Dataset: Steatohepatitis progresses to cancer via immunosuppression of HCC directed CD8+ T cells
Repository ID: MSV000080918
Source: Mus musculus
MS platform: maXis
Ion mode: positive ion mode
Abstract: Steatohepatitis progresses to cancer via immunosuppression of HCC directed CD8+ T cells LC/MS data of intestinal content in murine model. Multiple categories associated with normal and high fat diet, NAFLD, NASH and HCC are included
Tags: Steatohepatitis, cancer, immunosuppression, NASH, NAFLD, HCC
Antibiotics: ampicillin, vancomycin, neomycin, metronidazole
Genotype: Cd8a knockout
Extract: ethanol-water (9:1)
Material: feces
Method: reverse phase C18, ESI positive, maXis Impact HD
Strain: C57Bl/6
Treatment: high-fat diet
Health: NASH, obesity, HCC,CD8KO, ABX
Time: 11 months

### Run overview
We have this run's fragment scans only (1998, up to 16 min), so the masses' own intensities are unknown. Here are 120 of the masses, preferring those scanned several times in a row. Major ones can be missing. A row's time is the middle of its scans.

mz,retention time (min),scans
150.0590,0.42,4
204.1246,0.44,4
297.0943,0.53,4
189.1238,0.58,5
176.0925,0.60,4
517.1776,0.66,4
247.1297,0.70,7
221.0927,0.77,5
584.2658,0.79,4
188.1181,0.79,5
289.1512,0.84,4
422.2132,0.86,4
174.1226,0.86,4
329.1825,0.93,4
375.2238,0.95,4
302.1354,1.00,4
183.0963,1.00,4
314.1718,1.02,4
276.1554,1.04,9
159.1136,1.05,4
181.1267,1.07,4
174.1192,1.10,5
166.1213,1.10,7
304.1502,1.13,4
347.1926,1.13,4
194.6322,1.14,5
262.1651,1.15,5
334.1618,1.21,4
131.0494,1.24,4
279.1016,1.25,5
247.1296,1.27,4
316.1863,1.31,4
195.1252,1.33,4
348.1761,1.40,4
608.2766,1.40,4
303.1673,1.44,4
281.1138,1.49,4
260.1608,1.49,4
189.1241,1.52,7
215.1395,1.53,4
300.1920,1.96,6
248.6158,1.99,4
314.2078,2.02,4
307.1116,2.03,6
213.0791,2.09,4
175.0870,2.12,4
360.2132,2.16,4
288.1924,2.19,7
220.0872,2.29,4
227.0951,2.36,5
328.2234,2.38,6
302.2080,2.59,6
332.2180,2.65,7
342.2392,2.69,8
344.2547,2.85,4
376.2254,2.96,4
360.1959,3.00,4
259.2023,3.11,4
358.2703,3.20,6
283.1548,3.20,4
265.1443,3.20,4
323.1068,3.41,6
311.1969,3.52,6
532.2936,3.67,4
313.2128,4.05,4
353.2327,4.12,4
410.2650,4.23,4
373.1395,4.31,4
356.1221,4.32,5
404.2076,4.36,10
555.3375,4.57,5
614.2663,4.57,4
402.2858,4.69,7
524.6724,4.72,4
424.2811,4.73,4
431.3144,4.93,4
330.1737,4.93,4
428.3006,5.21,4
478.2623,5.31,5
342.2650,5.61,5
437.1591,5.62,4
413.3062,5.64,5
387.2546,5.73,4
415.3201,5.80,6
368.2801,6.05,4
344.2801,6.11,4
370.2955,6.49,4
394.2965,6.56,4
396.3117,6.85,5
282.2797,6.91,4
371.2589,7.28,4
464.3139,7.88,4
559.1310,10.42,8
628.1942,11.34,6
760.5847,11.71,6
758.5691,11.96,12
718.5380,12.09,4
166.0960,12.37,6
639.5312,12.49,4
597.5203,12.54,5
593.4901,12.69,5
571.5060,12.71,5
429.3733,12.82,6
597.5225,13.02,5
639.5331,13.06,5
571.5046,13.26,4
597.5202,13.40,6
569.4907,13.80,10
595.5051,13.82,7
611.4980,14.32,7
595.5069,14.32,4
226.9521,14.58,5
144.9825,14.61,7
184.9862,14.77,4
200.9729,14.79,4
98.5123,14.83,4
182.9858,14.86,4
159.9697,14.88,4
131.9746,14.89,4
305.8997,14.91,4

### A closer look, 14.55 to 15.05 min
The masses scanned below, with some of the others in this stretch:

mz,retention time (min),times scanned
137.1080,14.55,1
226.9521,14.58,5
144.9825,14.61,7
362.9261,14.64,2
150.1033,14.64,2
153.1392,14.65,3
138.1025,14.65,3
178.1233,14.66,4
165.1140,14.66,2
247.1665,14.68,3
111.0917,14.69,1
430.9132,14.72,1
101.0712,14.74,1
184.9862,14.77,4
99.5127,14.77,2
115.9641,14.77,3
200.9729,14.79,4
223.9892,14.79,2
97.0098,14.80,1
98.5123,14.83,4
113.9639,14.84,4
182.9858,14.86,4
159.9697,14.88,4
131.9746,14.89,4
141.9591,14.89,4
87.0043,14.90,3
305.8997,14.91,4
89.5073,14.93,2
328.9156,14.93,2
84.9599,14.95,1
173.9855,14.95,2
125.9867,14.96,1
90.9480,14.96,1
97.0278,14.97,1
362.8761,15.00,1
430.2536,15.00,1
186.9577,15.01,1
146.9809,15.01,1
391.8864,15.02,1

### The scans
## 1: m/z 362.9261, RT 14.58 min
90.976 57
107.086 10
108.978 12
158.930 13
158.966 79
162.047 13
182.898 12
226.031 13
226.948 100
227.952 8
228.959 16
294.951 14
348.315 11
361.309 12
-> Likely salt cluster ion.

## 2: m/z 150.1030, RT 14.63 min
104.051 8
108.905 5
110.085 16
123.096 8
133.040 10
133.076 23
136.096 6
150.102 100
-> C8H12N3+; most likely C8H11N3 as [M+H]+. No structure assigned.
Peak assignments: m/z 104.051 C7H6N+ loss of CH6N2; m/z 133.076 C8H9N2+ loss of NH3; m/z 150.102 C8H12N3+ (precursor)
Chance of each structure for C8H11N3 [M+H]+: N-(aminomethylidene)cyclohexa-2,4-diene-1-carboximidamide, N=C(N=CN)C1C=CC=CC1: 11%; 2-methanimidoyl-5-methylbenzene-1,3-diamine, Cc1cc(N)c(C=N)c(N)c1: 4%; not listed: 85%

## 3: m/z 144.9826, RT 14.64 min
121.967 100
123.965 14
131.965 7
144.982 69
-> Ion formula probably C5H2N2NaS+. This scan alone may not settle the call. Much of the strong signal is not assigned to this ion.

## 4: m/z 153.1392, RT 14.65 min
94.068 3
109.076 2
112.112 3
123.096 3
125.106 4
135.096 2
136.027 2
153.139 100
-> Ion formula C9H17N2+; adduct and structure open.

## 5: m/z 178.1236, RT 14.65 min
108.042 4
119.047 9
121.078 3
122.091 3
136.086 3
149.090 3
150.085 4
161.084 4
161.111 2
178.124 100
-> Ion formula probably C11H16NO+. This scan alone may not settle the call.

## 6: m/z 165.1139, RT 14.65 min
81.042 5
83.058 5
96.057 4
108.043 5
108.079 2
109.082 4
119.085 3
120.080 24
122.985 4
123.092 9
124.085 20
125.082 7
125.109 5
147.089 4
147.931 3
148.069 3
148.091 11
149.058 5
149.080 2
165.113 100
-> Ion formula C8H13N4+; adduct and structure open. This scan alone may not settle the call.

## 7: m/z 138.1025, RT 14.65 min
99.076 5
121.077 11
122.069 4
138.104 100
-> C7H12N3+; most likely C7H11N3 as [M+H]+. No structure assigned.
Peak assignments: m/z 121.077 C7H9N2+ loss of NH3; m/z 138.104 C7H12N3+ (precursor)
Chance of each structure for C7H11N3 [M+H]+: 3-methylhex-3-ene-1,2,5-triimine, CC(=N)C=C(C)C(=N)C=N: 15%; 4,5,6,7-tetrahydro-1H-indazol-5-amine, NC1CCc2[nH]ncc2C1: 5%; (2-aminophenyl)methanediamine, Nc1ccccc1C(N)N: 4%; not listed: 76%

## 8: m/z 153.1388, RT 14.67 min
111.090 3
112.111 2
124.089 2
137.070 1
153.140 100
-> Ion formula C9H17N2+; adduct and structure open.
Peak assignments: m/z 111.090 C6H11N2+ loss of C3H6; m/z 112.111 C7H14N+ loss of C2H3N; m/z 153.140 C9H17N2+ (precursor)

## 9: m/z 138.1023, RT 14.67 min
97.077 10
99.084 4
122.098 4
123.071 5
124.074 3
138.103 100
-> Ion formula probably C7H12N3+.

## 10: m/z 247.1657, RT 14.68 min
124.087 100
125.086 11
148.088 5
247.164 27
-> Ion formula C12H19N6+; adduct and structure open. This scan alone may not settle the call.
Peak assignments: m/z 124.087 C6H10N3+ loss of C6H9N3; m/z 148.088 C8H10N3+ loss of C4H9N3; m/z 247.164 C12H19N6+ (precursor)

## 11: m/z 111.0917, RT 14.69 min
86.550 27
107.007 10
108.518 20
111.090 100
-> Ion formula probably C6H11N2+. This scan alone may not settle the call.

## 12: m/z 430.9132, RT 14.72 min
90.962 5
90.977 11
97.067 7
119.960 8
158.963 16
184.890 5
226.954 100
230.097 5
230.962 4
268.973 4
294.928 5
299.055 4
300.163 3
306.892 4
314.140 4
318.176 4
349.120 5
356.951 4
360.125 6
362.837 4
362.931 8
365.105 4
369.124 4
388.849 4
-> Likely salt cluster ion.

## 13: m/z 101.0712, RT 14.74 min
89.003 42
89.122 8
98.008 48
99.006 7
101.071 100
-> Ion formula C4H9N2O+; adduct and structure open. This scan alone may not settle the call.

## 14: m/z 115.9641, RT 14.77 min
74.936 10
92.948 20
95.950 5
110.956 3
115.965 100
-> Likely inorganic or metal-containing ion.

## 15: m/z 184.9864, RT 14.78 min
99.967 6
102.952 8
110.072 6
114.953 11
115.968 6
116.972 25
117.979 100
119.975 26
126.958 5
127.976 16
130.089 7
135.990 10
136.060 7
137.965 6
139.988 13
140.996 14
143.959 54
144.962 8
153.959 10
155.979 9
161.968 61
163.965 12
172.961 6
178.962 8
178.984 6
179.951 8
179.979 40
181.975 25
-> Likely inorganic or metal-containing ion.

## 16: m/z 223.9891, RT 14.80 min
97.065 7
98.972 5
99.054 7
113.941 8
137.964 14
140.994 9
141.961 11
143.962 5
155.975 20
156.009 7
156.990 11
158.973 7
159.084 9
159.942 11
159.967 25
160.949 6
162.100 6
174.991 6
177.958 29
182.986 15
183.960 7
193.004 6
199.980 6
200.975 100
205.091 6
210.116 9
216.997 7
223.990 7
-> Likely inorganic or metal-containing ion. This scan alone may not settle the call.

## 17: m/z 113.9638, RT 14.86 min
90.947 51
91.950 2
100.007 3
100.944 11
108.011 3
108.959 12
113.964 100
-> Likely iron adduct ion: FeC2H4NO+.

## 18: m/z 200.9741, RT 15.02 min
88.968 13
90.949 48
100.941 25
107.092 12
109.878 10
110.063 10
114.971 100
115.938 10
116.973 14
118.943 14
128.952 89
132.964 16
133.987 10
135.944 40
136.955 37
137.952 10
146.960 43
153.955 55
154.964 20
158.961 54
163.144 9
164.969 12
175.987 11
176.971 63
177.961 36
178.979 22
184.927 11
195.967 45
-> Likely inorganic or metal-containing ion.

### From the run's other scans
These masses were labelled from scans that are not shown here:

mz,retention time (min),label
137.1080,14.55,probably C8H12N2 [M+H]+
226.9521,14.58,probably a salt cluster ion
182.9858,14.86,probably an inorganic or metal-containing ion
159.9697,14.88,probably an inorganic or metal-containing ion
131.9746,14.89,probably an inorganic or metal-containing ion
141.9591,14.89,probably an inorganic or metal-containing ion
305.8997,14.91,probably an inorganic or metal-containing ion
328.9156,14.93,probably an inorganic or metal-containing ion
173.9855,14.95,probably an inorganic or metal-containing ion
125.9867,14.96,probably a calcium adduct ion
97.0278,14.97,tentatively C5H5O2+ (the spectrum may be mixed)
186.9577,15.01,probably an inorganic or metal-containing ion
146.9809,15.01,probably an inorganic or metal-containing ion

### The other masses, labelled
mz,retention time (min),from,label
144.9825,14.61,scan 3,tentatively C5H2N2NaS+ (the spectrum may be mixed)
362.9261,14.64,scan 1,probably a salt cluster ion
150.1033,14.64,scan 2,probably C8H11N3 [M+H]+
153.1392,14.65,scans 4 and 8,probably C9H17N2+
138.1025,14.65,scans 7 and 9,probably C7H11N3 [M+H]+
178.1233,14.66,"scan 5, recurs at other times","tentatively C11H16NO+ (perhaps background, or a peak's tail)"
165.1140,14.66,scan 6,probably C8H13N4+
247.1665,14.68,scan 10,probably C12H19N6+
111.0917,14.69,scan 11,tentatively C6H11N2+
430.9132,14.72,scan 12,probably a salt cluster ion
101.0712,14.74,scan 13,probably C4H9N2O+
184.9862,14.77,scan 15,probably an inorganic or metal-containing ion
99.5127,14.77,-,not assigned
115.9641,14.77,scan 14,probably an inorganic or metal-containing ion
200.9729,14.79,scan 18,probably an inorganic or metal-containing ion
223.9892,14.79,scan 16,probably an inorganic or metal-containing ion
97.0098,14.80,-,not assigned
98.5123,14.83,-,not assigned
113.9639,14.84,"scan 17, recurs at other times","probably an iron adduct ion (perhaps background, or a peak's tail)"
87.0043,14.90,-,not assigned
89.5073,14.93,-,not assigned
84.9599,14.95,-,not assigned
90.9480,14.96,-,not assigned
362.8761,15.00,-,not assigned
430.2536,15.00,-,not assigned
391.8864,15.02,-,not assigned